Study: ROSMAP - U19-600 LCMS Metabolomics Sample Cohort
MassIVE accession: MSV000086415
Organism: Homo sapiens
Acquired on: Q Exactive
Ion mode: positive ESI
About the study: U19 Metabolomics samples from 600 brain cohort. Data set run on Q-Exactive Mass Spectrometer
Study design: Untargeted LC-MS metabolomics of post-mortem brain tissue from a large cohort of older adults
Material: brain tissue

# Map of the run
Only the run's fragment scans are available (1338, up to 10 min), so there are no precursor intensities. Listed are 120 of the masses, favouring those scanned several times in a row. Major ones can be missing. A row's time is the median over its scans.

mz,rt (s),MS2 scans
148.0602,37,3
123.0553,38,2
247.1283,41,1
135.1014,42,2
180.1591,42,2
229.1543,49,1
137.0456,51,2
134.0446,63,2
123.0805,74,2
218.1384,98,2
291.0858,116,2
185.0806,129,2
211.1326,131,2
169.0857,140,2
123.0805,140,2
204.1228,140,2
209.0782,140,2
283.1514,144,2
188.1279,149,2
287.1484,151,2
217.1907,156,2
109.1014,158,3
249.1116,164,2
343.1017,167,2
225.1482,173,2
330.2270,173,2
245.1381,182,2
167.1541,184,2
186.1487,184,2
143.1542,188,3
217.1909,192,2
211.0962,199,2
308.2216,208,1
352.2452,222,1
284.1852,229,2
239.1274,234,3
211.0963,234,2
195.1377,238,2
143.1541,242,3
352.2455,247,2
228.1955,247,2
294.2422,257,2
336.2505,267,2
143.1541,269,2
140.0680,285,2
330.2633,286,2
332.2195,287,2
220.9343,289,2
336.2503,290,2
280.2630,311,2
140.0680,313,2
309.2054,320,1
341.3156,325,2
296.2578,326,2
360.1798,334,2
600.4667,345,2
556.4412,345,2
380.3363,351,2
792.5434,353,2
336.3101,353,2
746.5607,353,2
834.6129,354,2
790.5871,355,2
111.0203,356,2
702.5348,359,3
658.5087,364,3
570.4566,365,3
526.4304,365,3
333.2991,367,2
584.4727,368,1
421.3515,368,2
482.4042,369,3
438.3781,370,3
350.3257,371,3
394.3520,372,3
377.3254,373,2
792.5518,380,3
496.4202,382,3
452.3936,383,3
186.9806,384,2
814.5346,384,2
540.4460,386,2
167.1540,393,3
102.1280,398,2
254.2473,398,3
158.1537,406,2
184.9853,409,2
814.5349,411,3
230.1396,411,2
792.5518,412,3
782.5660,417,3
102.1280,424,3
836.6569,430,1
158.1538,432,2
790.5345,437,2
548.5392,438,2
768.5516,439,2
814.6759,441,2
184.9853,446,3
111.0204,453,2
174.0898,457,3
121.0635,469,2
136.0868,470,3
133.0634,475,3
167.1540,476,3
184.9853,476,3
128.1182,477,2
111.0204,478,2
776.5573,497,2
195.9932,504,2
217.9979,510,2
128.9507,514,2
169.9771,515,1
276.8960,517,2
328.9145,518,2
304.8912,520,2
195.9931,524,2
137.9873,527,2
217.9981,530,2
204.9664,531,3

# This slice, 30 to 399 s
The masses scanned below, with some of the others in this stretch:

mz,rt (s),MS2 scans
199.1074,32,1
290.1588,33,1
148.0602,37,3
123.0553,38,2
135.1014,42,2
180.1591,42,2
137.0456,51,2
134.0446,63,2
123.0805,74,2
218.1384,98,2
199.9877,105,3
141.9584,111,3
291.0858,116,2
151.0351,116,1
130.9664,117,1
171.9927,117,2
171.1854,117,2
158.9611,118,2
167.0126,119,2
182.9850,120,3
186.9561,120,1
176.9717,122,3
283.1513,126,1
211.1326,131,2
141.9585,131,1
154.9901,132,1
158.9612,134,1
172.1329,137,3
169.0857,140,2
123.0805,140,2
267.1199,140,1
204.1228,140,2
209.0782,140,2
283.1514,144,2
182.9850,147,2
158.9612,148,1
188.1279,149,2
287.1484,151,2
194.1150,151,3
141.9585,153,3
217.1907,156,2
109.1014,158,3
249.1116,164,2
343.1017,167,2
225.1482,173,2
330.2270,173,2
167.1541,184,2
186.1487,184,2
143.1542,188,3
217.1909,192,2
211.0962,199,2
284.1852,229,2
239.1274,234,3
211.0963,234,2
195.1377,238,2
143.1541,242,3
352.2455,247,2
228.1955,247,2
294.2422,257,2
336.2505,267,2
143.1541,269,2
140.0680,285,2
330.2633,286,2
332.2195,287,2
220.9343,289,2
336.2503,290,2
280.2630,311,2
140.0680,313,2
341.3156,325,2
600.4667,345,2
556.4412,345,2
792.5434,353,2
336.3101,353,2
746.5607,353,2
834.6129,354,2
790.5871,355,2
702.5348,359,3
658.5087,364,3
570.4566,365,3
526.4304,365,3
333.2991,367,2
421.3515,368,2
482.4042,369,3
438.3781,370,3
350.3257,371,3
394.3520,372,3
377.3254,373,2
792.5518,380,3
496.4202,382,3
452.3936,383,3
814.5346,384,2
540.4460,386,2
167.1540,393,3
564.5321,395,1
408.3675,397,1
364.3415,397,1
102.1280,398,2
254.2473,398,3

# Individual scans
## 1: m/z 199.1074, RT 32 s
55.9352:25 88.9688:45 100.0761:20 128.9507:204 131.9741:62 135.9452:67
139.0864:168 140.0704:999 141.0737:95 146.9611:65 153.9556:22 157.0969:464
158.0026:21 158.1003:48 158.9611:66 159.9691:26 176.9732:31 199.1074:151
Likely formula C9H14N2O3 ([M+H]+, ion C9H15N2O3+).
Assigned peaks:
139.0864 C7H11N2O+
140.0704 C7H10NO2+
157.0969 C7H13N2O2+
199.1074 C9H15N2O3+ (precursor)

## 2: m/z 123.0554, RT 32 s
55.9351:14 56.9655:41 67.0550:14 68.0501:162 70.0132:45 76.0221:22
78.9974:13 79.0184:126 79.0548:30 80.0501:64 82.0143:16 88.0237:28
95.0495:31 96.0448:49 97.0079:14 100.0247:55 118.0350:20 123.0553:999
Ion formula C6H7N2O+; adduct and structure open. Class: Pyridines and derivatives. Possibly formed in the source.
Assigned peaks:
67.0550 C5H7+
68.0501 C4H6N+
79.0184 C5H3O+
80.0501 C5H6N+
96.0448 C5H6NO+
123.0553 C6H7N2O+ (precursor)

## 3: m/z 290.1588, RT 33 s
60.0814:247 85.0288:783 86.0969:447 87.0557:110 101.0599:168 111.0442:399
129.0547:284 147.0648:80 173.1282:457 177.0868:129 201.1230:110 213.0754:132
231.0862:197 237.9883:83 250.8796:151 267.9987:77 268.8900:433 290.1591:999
Level 3: CAR 6:1;O2 | C13H23NO6 | [M+H]+. The places of the oxygens and of any double bond are not determined.
Assigned peaks:
60.0814 C3H10N+
85.0288 C4H5O2+
86.0969 C5H12N+
101.0599 C5H9O2+
111.0442 C6H7O2+
129.0547 C6H9O3+
147.0648 C6H11O4+
213.0754 C10H13O5+
231.0862 C10H15O6+
290.1591 C13H24NO6+ (precursor)

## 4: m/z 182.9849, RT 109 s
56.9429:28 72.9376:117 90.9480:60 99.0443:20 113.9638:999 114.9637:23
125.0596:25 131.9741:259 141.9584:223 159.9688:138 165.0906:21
Reads as inorganic or metal-containing ion.

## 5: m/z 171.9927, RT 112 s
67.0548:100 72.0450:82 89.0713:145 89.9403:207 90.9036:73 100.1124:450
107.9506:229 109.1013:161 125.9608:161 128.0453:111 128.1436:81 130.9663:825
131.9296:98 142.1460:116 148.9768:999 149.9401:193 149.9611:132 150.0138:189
Reads as inorganic or metal-containing ion.

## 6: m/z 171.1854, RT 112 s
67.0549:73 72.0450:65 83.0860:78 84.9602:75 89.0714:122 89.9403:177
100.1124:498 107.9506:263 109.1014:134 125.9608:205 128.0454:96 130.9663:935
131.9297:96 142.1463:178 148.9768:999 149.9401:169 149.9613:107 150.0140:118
Ion formula probably C10H23N2+. A better scan would help confirm this. Some main peaks are unassigned, so the spectrum may be mixed.

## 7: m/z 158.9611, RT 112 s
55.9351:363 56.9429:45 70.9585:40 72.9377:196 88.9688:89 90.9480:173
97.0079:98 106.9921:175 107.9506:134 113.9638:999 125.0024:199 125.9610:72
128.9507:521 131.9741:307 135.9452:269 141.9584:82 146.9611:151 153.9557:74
Reads as inorganic or metal-containing ion.

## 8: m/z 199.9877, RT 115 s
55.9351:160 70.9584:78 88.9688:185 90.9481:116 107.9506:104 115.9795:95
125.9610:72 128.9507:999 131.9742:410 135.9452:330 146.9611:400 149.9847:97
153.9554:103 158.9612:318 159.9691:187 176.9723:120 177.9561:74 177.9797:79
Reads as inorganic or metal-containing ion.

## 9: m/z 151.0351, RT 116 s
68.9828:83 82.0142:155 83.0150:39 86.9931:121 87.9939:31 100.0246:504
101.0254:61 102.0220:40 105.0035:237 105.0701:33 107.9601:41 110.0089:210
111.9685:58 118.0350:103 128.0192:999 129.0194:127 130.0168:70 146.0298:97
Probably not a sample metabolite as such: magnesium adduct ion, MgC5H7N2O2+.

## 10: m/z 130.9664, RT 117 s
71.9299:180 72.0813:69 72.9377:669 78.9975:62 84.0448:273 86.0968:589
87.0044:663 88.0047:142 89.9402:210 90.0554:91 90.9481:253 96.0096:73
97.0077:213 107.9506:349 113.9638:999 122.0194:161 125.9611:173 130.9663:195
Probably not a sample metabolite as such: iron adduct ion, FeC2H5NO2+.

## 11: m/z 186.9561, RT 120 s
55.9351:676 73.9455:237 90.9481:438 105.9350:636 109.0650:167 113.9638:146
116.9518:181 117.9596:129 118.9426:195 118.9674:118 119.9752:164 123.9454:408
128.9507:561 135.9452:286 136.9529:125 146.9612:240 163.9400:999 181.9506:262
Reads as inorganic or metal-containing ion.

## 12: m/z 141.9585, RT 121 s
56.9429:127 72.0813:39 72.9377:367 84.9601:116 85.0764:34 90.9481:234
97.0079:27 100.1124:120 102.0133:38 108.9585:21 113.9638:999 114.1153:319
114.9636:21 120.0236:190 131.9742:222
Reads as inorganic or metal-containing ion.

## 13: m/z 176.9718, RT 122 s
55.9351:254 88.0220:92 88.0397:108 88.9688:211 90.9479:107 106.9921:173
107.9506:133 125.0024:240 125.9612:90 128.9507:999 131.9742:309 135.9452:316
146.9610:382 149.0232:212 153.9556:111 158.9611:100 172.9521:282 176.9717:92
Reads as inorganic or metal-containing ion.

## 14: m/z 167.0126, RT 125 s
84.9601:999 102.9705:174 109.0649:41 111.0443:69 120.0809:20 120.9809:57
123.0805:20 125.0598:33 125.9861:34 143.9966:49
Reads as inorganic or metal-containing ion.

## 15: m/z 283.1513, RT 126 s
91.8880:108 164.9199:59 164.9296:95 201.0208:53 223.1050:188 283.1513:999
Ion formula probably C13H24NaO5+. A better scan would help confirm this.

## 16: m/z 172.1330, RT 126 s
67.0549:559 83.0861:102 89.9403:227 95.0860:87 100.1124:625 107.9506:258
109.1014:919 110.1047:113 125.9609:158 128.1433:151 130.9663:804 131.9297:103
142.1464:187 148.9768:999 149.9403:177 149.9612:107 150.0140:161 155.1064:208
Ion formula C9H18NO2+; adduct and structure open. Some main peaks are unassigned, so the spectrum may be mixed.

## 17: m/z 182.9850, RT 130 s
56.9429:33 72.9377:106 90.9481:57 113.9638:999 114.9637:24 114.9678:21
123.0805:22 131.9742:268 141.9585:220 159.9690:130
Reads as inorganic or metal-containing ion.

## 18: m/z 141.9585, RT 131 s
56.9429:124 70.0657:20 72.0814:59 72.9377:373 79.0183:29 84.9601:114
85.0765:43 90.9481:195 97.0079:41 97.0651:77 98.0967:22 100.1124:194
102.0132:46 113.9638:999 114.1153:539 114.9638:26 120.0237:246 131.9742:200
Reads as inorganic or metal-containing ion.

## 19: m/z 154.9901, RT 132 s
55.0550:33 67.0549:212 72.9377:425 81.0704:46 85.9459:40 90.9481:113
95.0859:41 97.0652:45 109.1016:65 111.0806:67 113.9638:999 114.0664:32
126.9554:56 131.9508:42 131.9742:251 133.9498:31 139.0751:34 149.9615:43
Probably not a sample metabolite as such: iron adduct ion, FeC4H7N2O+.

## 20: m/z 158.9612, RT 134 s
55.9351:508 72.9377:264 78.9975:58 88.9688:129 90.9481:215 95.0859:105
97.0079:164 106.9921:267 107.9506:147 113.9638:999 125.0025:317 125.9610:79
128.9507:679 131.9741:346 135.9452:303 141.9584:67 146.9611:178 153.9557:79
Reads as inorganic or metal-containing ion.

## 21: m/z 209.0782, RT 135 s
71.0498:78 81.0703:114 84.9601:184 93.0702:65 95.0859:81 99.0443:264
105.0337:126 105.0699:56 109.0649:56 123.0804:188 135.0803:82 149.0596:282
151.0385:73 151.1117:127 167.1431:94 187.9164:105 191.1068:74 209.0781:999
Ion formula probably C9H14NaO4+.
Chance of each structure for C9H14O4 [M+Na]+:
(3,5-dimethyl-2-oxooxan-4-yl) acetate, CC(=O)OC1C(C)COC(=O)C1C (0.08)
1-acetyloxycyclohexane-1-carboxylic acid, CC(=O)OC1(C(=O)O)CCCCC1 (0.04)
other (0.88)
Assigned peaks:
71.0498 C4H7O+
81.0703 C6H9+
93.0702 C7H9+
95.0859 C7H11+
99.0443 C5H7O2+
105.0337 C7H5O+
105.0699 C8H9+
109.0649 C7H9O+
123.0804 C8H11O+
135.0803 C9H11O+
149.0596 C9H9O2+
209.0781 C9H14NaO4+ (precursor)

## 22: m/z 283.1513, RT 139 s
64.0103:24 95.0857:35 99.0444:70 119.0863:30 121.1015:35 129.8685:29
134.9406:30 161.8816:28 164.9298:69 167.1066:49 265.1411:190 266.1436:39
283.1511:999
Ion formula probably C13H24NaO5+.
Assigned peaks:
95.0857 C7H11+
99.0444 C5H7O2+
119.0863 C9H11+
121.1015 C9H13+
167.1066 C10H15O2+
265.1411 C13H22NaO4+
283.1511 C13H24NaO5+ (precursor)

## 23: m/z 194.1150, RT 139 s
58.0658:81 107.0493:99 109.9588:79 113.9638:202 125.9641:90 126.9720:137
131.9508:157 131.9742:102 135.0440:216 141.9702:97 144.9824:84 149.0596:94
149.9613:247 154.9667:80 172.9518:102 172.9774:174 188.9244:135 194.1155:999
Reads as inorganic or metal-containing ion. A better scan would help confirm this.

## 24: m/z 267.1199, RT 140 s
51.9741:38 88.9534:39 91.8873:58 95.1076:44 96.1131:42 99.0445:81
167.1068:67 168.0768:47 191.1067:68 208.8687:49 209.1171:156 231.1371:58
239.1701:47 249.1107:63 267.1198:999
Likely formula C12H20O5 ([M+Na]+, ion C12H20NaO5+). A better scan would help confirm this.
Assigned peaks:
99.0445 C5H7O2+
167.1068 C10H15O2+
191.1067 C12H15O2+
209.1171 C12H17O3+
249.1107 C12H18NaO4+
267.1198 C12H20NaO5+ (precursor)

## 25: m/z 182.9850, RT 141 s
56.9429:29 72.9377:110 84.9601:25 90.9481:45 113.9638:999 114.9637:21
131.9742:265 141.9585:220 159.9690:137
Reads as inorganic or metal-containing ion.

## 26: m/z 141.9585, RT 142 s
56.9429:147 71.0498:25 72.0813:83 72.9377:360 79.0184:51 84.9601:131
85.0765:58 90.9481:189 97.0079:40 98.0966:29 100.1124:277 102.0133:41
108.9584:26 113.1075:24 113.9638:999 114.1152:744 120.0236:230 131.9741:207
Reads as inorganic or metal-containing ion.

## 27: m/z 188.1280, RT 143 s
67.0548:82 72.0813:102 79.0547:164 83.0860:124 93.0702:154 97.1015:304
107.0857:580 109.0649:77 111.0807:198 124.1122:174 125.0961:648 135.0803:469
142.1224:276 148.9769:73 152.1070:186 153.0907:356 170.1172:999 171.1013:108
Tentatively 9-amino-9-oxononanoic acid, NC(=O)CCCCCCCC(=O)O (C9H17NO3, [M+H]+). Class: Fatty Acyls.
Chance of each structure for C9H17NO3 [M+H]+:
9-amino-9-oxononanoic acid, NC(=O)CCCCCCCC(=O)O (0.52)
8-amino-7-oxononanoic acid, CC(N)C(=O)CCCCCC(=O)O (0.07)
8-amino-2-methyl-8-oxooctanoic acid, CC(CCCCCC(N)=O)C(=O)O (0.05)
other (0.36)
Assigned peaks:
67.0548 C5H7+
72.0813 C4H10N+
79.0547 C6H7+
83.0860 C6H11+
93.0702 C7H9+
97.1015 C7H13+
107.0857 C8H11+
109.0649 C7H9O+
111.0807 C7H11O+
124.1122 C8H14N+
125.0961 C8H13O+
135.0803 C9H11O+
142.1224 C8H16NO+
152.1070 C9H14NO+
153.0907 C9H13O2+
170.1172 C9H16NO2+
171.1013 C9H15O3+

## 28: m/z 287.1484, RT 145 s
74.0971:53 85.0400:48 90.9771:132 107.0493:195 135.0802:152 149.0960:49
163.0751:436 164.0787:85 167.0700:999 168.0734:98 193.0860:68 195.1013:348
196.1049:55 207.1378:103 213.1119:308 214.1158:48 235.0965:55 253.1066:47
Likely formula C14H22O6 ([M+H]+, ion C14H23O6+).
Chance of each structure for C14H22O6 [M+H]+:
COc1cc(CCCO)cc(OC)c1OC(CO)CO (0.13)
other (0.87)
Assigned peaks:
107.0493 C7H7O+
135.0802 C9H11O+
149.0960 C10H13O+
167.0700 C9H11O3+
193.0860 C11H13O3+
195.1013 C11H15O3+
207.1378 C13H19O2+
213.1119 C11H17O4+
235.0965 C13H15O4+
253.1066 C13H17O5+

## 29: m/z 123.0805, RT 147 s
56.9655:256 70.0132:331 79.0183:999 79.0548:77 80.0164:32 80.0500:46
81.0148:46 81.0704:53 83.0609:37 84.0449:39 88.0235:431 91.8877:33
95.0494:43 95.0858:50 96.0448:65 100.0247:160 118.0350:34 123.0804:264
Likely formula C8H10O ([M+H]+, ion C8H11O+).

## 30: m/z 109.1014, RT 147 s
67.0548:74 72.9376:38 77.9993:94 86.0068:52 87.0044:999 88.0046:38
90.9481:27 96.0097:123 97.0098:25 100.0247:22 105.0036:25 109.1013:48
Ion formula C8H13+; adduct and structure open. A better scan would help confirm this. Some main peaks are unassigned, so the spectrum may be mixed.

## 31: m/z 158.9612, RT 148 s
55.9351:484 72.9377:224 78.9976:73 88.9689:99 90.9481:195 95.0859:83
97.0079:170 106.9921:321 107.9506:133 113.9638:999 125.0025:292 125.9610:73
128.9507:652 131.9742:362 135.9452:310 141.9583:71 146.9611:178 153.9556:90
Reads as inorganic or metal-containing ion.

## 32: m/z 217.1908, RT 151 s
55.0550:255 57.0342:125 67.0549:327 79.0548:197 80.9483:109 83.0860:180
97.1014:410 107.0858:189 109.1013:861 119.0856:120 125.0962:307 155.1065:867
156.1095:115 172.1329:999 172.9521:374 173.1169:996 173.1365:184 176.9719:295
Ion formula probably C11H25N2O2+. This ion alone may not settle the call.
Assigned peaks:
55.0550 C4H7+
57.0342 C3H5O+
67.0549 C5H7+
79.0548 C6H7+
83.0860 C6H11+
97.1014 C7H13+
107.0858 C8H11+
109.1013 C8H13+
119.0856 C9H11+
125.0962 C8H13O+
172.1329 C9H18NO2+

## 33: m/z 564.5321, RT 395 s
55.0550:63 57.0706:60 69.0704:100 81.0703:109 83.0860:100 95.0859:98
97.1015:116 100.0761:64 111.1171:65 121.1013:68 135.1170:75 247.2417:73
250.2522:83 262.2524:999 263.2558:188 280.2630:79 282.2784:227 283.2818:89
Likely formula C36H69NO3 ([M+H]+, ion C36H70NO3+).
Assigned peaks:
55.0550 C4H7+
57.0706 C4H9+
69.0704 C5H9+
81.0703 C6H9+
83.0860 C6H11+
95.0859 C7H11+
97.1015 C7H13+
100.0761 C5H10NO+
111.1171 C8H15+
121.1013 C9H13+
135.1170 C10H15+
247.2417 C18H31+
262.2524 C18H32N+
280.2630 C18H34NO+

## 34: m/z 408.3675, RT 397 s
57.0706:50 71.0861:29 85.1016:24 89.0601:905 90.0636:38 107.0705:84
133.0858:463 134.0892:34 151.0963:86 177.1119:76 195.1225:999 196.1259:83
Tentatively 2-[2-[2-(2-tetradecoxyethoxy)ethoxy]ethoxy]ethanol, CCCCCCCCCCCCCCOCCOCCOCCOCCO or a related isomer (C22H46O5, [M+NH4]+). Class: Organooxygen compounds.
Assigned peaks:
57.0706 C4H9+
107.0705 C4H11O3+
151.0963 C6H15O4+
195.1225 C8H19O5+

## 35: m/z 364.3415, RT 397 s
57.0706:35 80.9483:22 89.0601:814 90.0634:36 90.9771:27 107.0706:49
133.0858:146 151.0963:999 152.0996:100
Tentatively 2-[2-(2-tetradecoxyethoxy)ethoxy]ethanol, CCCCCCCCCCCCCCOCCOCCOCCO or a related isomer (C20H42O4, [M+NH4]+). Class: Organooxygen compounds.
Assigned peaks:
107.0706 C4H11O3+
151.0963 C6H15O4+

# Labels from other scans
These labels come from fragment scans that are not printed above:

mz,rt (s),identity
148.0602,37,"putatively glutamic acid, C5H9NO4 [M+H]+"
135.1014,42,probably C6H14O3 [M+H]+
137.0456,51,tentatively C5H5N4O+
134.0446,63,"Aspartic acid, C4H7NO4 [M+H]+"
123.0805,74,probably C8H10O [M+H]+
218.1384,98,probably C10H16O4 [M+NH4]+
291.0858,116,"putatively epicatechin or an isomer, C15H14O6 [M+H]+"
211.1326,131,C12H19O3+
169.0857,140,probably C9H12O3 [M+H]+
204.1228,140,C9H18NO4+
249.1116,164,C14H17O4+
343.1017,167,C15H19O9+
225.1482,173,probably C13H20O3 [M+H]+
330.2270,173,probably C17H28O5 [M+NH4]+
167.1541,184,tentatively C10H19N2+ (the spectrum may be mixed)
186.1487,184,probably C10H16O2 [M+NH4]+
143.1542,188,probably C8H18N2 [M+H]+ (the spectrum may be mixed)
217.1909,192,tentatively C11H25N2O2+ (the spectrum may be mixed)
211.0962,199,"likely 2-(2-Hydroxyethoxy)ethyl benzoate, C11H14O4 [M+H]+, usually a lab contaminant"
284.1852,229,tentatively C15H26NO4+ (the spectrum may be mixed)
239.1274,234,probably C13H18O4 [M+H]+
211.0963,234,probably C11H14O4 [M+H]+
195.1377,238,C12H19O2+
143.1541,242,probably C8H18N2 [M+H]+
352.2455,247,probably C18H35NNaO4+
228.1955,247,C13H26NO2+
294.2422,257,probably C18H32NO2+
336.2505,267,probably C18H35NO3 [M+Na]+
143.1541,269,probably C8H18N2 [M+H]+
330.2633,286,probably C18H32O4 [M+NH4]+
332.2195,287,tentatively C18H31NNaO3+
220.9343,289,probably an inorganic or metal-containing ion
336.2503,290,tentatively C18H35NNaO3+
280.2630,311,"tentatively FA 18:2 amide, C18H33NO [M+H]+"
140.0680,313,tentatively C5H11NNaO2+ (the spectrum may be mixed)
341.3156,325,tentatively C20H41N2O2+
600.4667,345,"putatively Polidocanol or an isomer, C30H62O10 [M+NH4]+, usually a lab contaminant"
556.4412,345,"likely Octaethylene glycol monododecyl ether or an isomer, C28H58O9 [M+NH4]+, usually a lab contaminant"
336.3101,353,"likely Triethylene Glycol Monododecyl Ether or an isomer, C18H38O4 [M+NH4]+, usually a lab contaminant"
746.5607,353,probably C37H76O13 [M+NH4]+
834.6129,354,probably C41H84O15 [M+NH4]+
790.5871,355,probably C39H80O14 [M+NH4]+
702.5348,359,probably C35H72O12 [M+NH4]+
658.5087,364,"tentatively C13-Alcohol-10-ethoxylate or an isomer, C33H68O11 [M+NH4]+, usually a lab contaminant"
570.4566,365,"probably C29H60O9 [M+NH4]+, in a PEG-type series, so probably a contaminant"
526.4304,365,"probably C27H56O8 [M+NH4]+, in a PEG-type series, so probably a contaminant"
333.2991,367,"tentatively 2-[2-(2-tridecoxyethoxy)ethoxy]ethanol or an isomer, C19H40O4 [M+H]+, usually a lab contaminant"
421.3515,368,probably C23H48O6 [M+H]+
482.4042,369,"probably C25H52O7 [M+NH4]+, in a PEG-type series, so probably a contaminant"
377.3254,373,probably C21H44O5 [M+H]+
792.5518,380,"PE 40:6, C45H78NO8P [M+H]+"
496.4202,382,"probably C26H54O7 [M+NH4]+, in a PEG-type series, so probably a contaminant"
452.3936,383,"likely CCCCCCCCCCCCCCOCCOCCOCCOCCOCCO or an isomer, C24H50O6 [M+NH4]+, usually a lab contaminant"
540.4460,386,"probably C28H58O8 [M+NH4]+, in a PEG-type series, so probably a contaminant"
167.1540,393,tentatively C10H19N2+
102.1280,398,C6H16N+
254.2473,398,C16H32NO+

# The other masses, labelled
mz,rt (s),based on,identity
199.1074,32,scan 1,probably C9H14N2O3 [M+H]+
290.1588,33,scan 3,"CAR 6:1;O2, C13H23NO6 [M+H]+"
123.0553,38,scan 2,C6H7N2O+
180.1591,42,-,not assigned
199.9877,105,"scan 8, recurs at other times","probably an inorganic or metal-containing ion (perhaps background, or a peak's tail)"
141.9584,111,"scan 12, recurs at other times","probably an inorganic or metal-containing ion (perhaps background, or a peak's tail)"
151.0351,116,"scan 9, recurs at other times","probably a magnesium adduct ion (perhaps background, or a peak's tail)"
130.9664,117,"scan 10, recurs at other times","probably an iron adduct ion (perhaps background, or a peak's tail)"
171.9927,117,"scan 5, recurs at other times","probably an inorganic or metal-containing ion (perhaps background, or a peak's tail)"
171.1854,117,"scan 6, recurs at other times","tentatively C10H23N2+ (the spectrum may be mixed) (perhaps background, or a peak's tail)"
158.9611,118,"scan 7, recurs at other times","probably an inorganic or metal-containing ion (perhaps background, or a peak's tail)"
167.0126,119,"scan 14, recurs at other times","probably an inorganic or metal-containing ion (perhaps background, or a peak's tail)"
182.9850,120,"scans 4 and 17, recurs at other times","probably an inorganic or metal-containing ion (perhaps background, or a peak's tail)"
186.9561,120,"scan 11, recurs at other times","probably an inorganic or metal-containing ion (perhaps background, or a peak's tail)"
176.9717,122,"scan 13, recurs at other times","probably an inorganic or metal-containing ion (perhaps background, or a peak's tail)"
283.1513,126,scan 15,tentatively C13H24NaO5+
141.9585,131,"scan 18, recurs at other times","probably an inorganic or metal-containing ion (perhaps background, or a peak's tail)"
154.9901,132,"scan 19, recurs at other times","probably an iron adduct ion (perhaps background, or a peak's tail)"
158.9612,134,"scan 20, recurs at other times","probably an inorganic or metal-containing ion (perhaps background, or a peak's tail)"
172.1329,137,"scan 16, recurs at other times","probably C9H18NO2+ (the spectrum may be mixed) (perhaps background, or a peak's tail)"
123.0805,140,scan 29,probably C8H10O [M+H]+
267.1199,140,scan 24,probably C12H20O5 [M+Na]+
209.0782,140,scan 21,tentatively C9H14NaO4+
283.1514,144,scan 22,tentatively C13H24NaO5+
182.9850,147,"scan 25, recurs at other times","probably an inorganic or metal-containing ion (perhaps background, or a peak's tail)"
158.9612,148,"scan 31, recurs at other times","probably an inorganic or metal-containing ion (perhaps background, or a peak's tail)"
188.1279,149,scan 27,"tentatively 9-amino-9-oxononanoic acid, C9H17NO3 [M+H]+"
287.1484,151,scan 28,probably C14H22O6 [M+H]+
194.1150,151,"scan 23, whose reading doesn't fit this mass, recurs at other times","not assigned (perhaps background, or a peak's tail)"
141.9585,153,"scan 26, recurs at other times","probably an inorganic or metal-containing ion (perhaps background, or a peak's tail)"
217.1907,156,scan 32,tentatively C11H25N2O2+
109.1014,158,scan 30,probably C8H13+ (the spectrum may be mixed)
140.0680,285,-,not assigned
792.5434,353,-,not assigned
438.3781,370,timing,probably [M+NH4]+ of the molecule that gives 421.3515 (C23H48O6)
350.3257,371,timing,"probably [M+NH4]+ of the molecule that gives 333.2991 (tentatively 2-[2-(2-tridecoxyethoxy)ethoxy]ethanol or an isomer), usually a lab contaminant"
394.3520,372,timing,probably [M+NH4]+ of the molecule that gives 377.3254 (C21H44O5)
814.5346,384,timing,probably [M+Na]+ of the molecule that gives 792.5518 (PE 40:6)
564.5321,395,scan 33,probably C36H69NO3 [M+H]+
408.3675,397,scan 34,"tentatively 2-[2-[2-(2-tetradecoxyethoxy)ethoxy]ethoxy]ethanol or an isomer, C22H46O5 [M+NH4]+, usually a lab contaminant"
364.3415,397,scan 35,"tentatively 2-[2-(2-tetradecoxyethoxy)ethoxy]ethanol or an isomer, C20H42O4 [M+NH4]+, usually a lab contaminant"

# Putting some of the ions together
- At 367 s, 2 masses probably come from one molecule, tentatively 2-[2-(2-tridecoxyethoxy)ethoxy]ethanol or an isomer (C19H40O4), usually a lab contaminant: 333.2991 [M+H]+ and 350.3257 [M+NH4]+.
- At 368 s, 2 masses probably come from one molecule, C23H48O6: 421.3515 [M+H]+ and 438.3781 [M+NH4]+.
- At 373 s, 2 masses probably come from one molecule, C21H44O5: 377.3254 [M+H]+ and 394.3520 [M+NH4]+.
- At 380 s, 2 masses probably come from one molecule, PE 40:6 (C45H78NO8P): 792.5518 [M+H]+ and 814.5346 [M+Na]+.